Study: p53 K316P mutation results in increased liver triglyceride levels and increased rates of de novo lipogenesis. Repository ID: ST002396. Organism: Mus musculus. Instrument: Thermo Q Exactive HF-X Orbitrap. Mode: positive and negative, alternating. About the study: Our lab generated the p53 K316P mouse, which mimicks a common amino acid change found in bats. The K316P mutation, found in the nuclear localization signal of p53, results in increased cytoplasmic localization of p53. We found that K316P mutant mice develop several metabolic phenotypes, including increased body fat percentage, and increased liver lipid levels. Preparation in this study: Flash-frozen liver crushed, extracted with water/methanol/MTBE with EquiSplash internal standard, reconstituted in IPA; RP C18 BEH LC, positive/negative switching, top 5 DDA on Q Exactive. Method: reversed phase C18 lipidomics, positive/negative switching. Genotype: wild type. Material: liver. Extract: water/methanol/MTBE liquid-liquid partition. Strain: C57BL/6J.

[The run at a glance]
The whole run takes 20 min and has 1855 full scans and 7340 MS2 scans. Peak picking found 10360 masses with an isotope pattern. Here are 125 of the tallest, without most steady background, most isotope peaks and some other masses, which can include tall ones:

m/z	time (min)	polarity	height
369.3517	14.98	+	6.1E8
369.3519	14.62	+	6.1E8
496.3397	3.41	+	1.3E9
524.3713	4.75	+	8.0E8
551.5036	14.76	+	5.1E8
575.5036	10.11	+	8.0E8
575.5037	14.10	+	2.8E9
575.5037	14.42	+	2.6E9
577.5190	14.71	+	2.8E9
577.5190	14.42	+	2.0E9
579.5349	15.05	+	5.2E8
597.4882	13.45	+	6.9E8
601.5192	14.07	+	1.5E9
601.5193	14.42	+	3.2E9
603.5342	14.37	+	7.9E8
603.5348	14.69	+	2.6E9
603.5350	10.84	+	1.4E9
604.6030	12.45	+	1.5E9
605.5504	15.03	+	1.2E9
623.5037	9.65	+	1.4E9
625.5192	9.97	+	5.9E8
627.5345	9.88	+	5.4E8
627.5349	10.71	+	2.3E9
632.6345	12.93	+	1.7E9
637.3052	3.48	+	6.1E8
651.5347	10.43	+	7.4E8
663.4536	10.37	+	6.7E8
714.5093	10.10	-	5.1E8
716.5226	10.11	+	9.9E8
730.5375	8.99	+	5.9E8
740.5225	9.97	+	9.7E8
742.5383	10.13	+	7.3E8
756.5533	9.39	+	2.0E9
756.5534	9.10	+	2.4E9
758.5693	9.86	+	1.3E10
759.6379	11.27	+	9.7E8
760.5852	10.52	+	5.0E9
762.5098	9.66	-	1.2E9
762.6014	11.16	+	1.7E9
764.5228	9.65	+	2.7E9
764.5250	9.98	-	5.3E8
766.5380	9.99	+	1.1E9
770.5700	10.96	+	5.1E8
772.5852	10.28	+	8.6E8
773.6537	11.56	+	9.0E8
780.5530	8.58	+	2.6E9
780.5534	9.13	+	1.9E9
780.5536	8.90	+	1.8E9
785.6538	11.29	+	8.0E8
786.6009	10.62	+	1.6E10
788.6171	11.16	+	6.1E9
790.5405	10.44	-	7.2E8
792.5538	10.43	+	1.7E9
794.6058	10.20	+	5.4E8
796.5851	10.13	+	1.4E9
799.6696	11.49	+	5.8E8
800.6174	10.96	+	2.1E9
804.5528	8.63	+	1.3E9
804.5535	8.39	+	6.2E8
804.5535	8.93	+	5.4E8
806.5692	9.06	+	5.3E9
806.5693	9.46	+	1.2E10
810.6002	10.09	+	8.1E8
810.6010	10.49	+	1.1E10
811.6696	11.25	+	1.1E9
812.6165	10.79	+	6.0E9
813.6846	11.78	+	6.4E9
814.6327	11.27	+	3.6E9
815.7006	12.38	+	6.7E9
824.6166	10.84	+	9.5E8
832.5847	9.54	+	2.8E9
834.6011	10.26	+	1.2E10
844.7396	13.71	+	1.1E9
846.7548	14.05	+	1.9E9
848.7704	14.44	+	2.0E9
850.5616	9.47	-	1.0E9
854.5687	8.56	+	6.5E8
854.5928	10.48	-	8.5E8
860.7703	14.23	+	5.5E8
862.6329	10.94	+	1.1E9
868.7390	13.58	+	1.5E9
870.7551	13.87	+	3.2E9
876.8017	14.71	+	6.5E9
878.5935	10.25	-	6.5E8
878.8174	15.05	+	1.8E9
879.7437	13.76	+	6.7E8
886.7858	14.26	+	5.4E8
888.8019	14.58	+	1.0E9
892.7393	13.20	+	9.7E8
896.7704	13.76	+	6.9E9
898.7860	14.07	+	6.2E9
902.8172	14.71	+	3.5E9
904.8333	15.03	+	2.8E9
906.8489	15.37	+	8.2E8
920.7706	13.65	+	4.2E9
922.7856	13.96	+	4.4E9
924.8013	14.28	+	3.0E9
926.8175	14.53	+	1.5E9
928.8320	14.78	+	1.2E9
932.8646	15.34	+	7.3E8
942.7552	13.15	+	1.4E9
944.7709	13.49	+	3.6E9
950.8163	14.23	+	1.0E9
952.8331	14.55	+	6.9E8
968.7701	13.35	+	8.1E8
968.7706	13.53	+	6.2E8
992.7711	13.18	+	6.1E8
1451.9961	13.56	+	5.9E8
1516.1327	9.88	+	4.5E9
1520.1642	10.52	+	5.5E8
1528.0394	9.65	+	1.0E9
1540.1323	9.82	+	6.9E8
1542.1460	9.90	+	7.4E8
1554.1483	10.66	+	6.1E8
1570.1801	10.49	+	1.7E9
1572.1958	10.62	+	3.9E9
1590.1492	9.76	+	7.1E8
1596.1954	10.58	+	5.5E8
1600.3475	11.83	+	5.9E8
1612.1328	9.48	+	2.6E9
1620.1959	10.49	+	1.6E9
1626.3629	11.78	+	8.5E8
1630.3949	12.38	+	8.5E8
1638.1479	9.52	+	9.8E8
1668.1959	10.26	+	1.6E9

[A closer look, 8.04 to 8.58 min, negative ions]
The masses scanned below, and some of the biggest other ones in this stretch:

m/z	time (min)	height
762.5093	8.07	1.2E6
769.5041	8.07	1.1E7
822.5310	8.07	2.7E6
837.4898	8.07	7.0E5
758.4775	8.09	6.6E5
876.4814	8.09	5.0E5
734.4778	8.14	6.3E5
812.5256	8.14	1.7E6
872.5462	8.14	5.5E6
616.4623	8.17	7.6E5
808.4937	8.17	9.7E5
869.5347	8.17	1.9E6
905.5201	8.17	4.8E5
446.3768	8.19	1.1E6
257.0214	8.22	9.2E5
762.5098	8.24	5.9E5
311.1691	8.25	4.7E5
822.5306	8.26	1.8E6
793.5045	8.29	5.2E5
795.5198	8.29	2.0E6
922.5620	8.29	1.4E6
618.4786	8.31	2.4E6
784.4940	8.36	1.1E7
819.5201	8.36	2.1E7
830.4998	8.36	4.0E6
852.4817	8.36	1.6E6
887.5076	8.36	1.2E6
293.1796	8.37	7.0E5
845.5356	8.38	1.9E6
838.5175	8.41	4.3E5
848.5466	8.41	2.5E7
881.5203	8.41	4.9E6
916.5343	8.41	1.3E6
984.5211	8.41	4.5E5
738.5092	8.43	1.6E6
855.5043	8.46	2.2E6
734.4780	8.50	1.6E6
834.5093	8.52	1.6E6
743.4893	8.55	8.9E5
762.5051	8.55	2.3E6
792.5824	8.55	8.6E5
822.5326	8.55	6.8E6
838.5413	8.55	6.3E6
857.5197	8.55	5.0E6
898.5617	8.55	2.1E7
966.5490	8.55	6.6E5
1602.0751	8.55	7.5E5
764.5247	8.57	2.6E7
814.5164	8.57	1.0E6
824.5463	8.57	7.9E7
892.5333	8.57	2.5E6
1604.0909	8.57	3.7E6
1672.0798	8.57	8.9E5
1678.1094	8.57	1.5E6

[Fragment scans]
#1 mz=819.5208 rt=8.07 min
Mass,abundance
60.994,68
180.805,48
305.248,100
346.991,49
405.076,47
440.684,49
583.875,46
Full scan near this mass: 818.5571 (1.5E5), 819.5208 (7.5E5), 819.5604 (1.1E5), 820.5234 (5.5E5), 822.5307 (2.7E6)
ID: Tentative composition C46H76O10P-. This scan alone may not settle the call.

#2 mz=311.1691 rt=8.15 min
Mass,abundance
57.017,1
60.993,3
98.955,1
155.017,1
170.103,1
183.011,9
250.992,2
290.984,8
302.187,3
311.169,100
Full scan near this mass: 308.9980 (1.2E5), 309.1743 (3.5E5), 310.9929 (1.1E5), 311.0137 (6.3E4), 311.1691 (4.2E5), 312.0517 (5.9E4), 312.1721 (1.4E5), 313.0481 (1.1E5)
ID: C17H27O3S-; most likely C17H28O3S as [M-H]-. No structure assigned.

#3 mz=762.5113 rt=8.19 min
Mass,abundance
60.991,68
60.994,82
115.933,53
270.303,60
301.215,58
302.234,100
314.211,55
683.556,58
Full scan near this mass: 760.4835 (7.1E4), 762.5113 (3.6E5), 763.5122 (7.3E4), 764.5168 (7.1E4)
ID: Tentative composition C43H73NO8P-. This scan alone may not settle the call.

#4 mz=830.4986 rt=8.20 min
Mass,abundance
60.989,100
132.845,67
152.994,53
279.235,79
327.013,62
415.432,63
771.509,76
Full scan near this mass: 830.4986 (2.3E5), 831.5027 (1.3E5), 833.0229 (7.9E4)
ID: Composition C46H73NO10P-; not identified further. This scan alone may not settle the call.

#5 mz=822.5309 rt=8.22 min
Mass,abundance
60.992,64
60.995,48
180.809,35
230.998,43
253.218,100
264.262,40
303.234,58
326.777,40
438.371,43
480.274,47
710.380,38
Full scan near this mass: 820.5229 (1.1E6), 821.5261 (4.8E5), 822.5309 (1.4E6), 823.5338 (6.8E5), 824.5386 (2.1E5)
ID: Tentative composition C45H77NO10P-. This scan alone may not settle the call.

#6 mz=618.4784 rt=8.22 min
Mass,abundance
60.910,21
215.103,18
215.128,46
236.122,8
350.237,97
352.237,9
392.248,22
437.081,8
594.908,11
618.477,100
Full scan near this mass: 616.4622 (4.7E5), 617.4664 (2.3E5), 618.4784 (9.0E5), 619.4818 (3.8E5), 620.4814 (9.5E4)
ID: [M-H]- of C34H69NO6S; a weak lead is Sulfobacin A, CC(C)CCCCCCCCCCCC(O)CC(=O)NC(CS(=O)(=O)O)C(O)CCCCCCCCCCCC(C)C or something close to it. Confidence 0.54.
Peak assignments: 350.237 = C17H36NO4S-; 392.248 = C19H38NO5S-; 618.477 = C34H68NO6S- (precursor)

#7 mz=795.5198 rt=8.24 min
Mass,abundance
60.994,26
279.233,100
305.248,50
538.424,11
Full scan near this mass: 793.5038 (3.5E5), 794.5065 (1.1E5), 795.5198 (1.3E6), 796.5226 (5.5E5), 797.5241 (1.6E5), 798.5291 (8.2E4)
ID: Composition C44H76O10P-; not identified further.

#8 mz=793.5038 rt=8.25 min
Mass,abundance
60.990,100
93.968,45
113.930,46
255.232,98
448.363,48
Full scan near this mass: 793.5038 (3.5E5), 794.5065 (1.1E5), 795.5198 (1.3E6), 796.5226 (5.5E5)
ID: Tentative composition C44H74O10P-. Some main peaks are unassigned, so the spectrum may be mixed.

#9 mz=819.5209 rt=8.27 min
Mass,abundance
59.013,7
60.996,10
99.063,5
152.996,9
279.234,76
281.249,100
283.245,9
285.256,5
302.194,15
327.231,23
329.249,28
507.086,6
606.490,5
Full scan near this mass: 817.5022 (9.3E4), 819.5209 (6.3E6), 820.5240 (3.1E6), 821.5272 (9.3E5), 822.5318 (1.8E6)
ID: Level 3: PG 18:2_22:5 | C46H77O10P | [M-H]-.
Peak assignments: 152.996 = C3H6O5P-; 279.234 = C18H31O2-; 281.249 = C18H33O2-; 283.245 = C21H31-; 327.231 = C15H36O5P-; 329.249 = C22H33O2-

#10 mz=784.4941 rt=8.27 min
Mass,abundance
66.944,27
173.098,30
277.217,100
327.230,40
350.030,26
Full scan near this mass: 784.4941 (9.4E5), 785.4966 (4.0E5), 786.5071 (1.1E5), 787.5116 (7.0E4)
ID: Comes out with scan 4, and the two masses fit one molecule, C45H72NO8P, as [M+HCOO]- there and [M-H]- here. So this ion is probably C45H71NO8P-.

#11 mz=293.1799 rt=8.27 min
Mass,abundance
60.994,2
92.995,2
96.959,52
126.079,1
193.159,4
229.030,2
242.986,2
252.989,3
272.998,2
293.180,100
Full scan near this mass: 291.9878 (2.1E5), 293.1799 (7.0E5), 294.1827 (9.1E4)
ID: C14H29O4S-; most likely C14H30O4S as [M-H]-. No structure assigned.

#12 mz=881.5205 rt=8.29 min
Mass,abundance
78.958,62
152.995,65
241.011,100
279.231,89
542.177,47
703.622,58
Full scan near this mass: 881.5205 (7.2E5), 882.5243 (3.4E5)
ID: Composition C47H78O13P-; not identified further. This scan alone may not settle the call.

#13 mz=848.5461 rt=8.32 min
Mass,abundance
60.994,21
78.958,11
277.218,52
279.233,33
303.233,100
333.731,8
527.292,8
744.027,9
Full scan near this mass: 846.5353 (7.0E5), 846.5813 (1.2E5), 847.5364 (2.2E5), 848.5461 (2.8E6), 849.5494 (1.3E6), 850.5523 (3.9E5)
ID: C47H79NO10P-; most likely C46H78NO8P as [M+HCOO]-. No structure assigned. Confidence 0.77.
Peak assignments: 60.994 = CHO3-; 277.218 = C18H29O2-; 303.233 = C20H31O2-

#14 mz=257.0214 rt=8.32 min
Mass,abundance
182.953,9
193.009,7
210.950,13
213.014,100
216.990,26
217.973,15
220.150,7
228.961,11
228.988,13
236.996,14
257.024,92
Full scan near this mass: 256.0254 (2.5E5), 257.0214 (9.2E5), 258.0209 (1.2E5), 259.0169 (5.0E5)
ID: Likely nickel adduct ion: NiC6H16N2O3Cl-. This scan alone may not settle the call. Confidence 0.71.

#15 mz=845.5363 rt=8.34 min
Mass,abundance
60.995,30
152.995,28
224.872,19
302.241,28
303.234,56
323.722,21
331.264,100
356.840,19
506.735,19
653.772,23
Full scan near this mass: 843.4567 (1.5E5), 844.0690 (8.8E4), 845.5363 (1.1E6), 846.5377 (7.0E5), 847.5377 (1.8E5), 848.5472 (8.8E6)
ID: Composition C48H78O10P-; not identified further.

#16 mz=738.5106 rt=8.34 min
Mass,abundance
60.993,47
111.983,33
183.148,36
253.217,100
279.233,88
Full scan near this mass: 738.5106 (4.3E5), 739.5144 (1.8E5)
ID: Tentatively the lipid PE 36:4 (C41H74NO8P, [M-H]-). This scan alone may not settle the call. Confidence 0.63.
Peak assignments: 60.993 = CHO3-; 253.217 = C16H29O2-; 279.233 = C18H31O2-

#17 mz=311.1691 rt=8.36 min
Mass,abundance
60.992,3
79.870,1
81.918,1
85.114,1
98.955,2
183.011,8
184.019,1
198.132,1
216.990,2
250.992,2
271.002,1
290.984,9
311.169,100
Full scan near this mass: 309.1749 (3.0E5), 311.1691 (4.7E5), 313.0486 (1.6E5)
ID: C17H27O3S-; most likely C17H28O3S as [M-H]-. No structure assigned.

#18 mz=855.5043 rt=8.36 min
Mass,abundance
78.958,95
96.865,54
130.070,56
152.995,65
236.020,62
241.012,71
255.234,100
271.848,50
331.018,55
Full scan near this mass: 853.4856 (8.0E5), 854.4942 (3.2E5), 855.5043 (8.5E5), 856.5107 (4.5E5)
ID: Tentative composition C45H76O13P-.

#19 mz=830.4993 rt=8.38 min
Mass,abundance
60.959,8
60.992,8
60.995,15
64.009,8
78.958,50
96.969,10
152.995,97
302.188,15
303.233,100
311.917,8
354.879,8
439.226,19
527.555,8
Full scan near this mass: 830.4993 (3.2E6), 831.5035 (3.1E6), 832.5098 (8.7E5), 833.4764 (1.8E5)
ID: Composition C46H73NO10P-; not identified further. Another ion of the same compound would help confirm this.

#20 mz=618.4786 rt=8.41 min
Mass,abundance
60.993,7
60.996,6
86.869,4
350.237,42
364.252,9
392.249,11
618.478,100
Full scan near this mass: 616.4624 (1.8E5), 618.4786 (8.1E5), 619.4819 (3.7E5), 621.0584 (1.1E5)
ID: Tentative composition C34H68NO6S-. This scan alone may not settle the call. Confidence 0.73.
Peak assignments: 60.993 = CHO3-; 350.237 = C17H36NO4S-; 392.249 = C19H38NO5S-; 618.478 = C34H68NO6S- (precursor)
Possible structures for C34H69NO6S [M-H]- (probability): Sulfobacin A, CC(C)CCCCCCCCCCCC(O)CC(=O)NC(CS(=O)(=O)O)C(O)CCCCCCCCCCCC(C)C 0.29; not listed 0.71

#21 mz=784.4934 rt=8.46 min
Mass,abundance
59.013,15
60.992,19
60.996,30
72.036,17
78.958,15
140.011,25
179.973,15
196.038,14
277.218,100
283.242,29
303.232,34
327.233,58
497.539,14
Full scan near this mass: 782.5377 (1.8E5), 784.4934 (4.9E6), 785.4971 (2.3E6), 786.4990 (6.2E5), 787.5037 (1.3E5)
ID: This mass peaks at the same time as that of scan 4, and together they fit one molecule, C45H72NO8P, as [M+HCOO]- there and [M-H]- here. The fragments point to phosphatidylethanolamine: PE 18:3_22:6, C45H72NO8P, [M-H]-.
Peak assignments: 140.011 = C6H4O4-•; 196.038 = C5H11NO5P-; 277.218 = C18H29O2-; 327.233 = C22H31O2-

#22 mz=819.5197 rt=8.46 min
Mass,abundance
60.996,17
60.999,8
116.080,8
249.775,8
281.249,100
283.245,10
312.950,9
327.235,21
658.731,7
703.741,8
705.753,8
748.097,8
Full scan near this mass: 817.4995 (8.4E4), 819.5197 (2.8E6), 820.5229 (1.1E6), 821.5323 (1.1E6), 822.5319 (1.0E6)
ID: C46H76O10P-; most likely C46H77O10P as [M-H]-. No structure assigned. This scan alone may not settle the call. Confidence 0.93.
Peak assignments: 281.249 = C18H33O2-; 283.245 = C21H31-; 327.235 = C22H31O2-

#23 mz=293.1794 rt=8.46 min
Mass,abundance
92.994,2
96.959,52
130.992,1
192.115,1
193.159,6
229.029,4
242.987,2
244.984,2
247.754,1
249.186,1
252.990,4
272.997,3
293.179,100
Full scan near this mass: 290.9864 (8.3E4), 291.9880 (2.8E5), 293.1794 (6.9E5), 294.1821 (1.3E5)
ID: C14H29O4S-; most likely C14H30O4S as [M-H]-. No structure assigned.

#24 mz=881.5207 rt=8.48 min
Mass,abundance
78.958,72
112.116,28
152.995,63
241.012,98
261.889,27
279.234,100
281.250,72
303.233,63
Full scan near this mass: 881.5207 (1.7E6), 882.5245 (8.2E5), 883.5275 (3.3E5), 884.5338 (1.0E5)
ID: phosphatidylinositol; PI 18:2_20:4; C47H79O13P; [M-H]-.
Peak assignments: 279.234 = C18H31O2-; 281.250 = C18H33O2-; 303.233 = C20H31O2-

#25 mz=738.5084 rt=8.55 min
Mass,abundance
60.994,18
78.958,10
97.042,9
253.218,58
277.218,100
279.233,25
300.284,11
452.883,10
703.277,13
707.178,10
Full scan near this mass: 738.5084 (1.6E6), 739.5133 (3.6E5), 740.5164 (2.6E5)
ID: C41H73NO8P-; most likely C41H74NO8P as [M-H]-. No structure assigned. Confidence 0.94. Likely class: Glycerophospholipids.
Peak assignments: 253.218 = C16H29O2-; 277.218 = C18H29O2-
Possible structures for C41H74NO8P [M-H]- (probability): CCC=CCC=CCC=CCCCCCCCC(=O)OC(COC(=O)CCCCCCCC=CCCCCCC)COP(=O)(O)OCCN(C)C 0.23; CCC=CCC=CCC=CCCCCCCCC(=O)OCC(COP(=O)(O)OCCN(C)C)OC(=O)CCCCCCCC=CCCCCCC 0.16; not listed 0.61

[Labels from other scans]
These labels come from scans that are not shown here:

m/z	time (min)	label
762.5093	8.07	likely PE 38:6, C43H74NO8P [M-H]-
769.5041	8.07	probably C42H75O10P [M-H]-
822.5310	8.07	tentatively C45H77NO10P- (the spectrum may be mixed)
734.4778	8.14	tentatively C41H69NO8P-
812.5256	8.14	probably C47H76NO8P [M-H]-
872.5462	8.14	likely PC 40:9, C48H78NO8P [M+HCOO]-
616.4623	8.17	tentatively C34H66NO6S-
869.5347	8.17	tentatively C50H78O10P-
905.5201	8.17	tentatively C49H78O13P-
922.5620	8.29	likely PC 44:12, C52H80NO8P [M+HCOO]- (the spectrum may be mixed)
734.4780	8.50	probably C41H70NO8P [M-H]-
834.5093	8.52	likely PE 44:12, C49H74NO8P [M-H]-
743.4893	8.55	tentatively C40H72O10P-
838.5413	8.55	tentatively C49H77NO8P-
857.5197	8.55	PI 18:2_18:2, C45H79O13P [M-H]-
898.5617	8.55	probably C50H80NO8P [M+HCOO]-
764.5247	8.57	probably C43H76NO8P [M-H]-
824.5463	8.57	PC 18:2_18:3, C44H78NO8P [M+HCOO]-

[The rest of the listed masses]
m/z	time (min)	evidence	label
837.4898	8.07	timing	probably [M-H+HCOONa]- of the molecule that gives 769.5041 (C42H75O10P)
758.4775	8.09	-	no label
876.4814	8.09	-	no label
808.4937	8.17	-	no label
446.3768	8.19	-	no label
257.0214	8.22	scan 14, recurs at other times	probably a nickel adduct ion (perhaps background, or a peak's tail)
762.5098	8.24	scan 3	tentatively C43H73NO8P-
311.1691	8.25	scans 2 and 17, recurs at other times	probably C17H28O3S [M-H]- (perhaps background, or a peak's tail)
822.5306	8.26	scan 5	tentatively C45H77NO10P-
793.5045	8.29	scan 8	tentatively C44H74O10P- (the spectrum may be mixed)
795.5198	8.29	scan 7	probably C44H76O10P-
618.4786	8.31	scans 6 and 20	tentatively Sulfobacin A or an isomer, C34H69NO6S [M-H]-
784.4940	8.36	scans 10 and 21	PE 18:3_22:6, C45H72NO8P [M-H]-
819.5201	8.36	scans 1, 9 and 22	PG 18:2_22:5 or its isomer BMP, C46H77O10P [M-H]-
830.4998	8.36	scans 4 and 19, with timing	probably [M+HCOO]- of the molecule that gives 784.4940 (PE 18:3_22:6)
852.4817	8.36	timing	probably [M-H+HCOONa]- of the molecule that gives 784.4940 (PE 18:3_22:6)
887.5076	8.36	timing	probably [M-H+HCOONa]- of the molecule that gives 819.5201 (PG 18:2_22:5 or its isomer BMP)
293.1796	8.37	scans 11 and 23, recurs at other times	probably C14H30O4S [M-H]- (perhaps background, or a peak's tail)
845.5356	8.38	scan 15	probably C48H78O10P-
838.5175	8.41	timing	probably [M+Cl]- of the molecule that gives 848.5466 (C46H78NO8P)
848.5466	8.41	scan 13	probably C46H78NO8P [M+HCOO]-
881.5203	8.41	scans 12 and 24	PI 18:2_20:4, C47H79O13P [M-H]-
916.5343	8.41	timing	probably [M+HCOO+HCOONa]- of the molecule that gives 848.5466 (C46H78NO8P)
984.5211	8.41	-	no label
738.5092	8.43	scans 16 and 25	tentatively PE 36:4, C41H74NO8P [M-H]-
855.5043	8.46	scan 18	tentatively C45H76O13P-
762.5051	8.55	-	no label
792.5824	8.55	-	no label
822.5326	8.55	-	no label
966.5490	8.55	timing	probably [M+HCOO+HCOONa]- of the molecule that gives 898.5617 (C50H80NO8P)
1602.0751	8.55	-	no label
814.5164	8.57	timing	probably [M+Cl]- of the molecule that gives 824.5463 (PC 18:2_18:3)
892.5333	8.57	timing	probably [M+HCOO+HCOONa]- of the molecule that gives 824.5463 (PC 18:2_18:3)
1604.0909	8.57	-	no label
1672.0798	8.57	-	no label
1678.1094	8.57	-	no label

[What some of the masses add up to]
- At 8.07 min, 2 masses probably come from one molecule, C42H75O10P: 769.5041 [M-H]- and 837.4898 [M-H+HCOONa]-.
- At 8.36 min, 2 masses probably come from one molecule, PG 18:2_22:5 or its isomer BMP (C46H77O10P): 819.5201 [M-H]- and 887.5076 [M-H+HCOONa]-.
- At 8.36 min, 3 masses probably come from one molecule, PE 18:3_22:6 (C45H72NO8P): 784.4940 [M-H]-, 830.4998 [M+HCOO]- and 852.4817 [M-H+HCOONa]-.
- At 8.41 min, 3 masses probably come from one molecule, C46H78NO8P: 848.5466 [M+HCOO]-, 838.5175 [M+Cl]- and 916.5343 [M+HCOO+HCOONa]-.
- At 8.55 min, 2 masses probably come from one molecule, C50H80NO8P: 898.5617 [M+HCOO]- and 966.5490 [M+HCOO+HCOONa]-.
- At 8.57 min, 3 masses probably come from one molecule, PC 18:2_18:3 (C44H78NO8P): 824.5463 [M+HCOO]-, 814.5164 [M+Cl]- and 892.5333 [M+HCOO+HCOONa]-.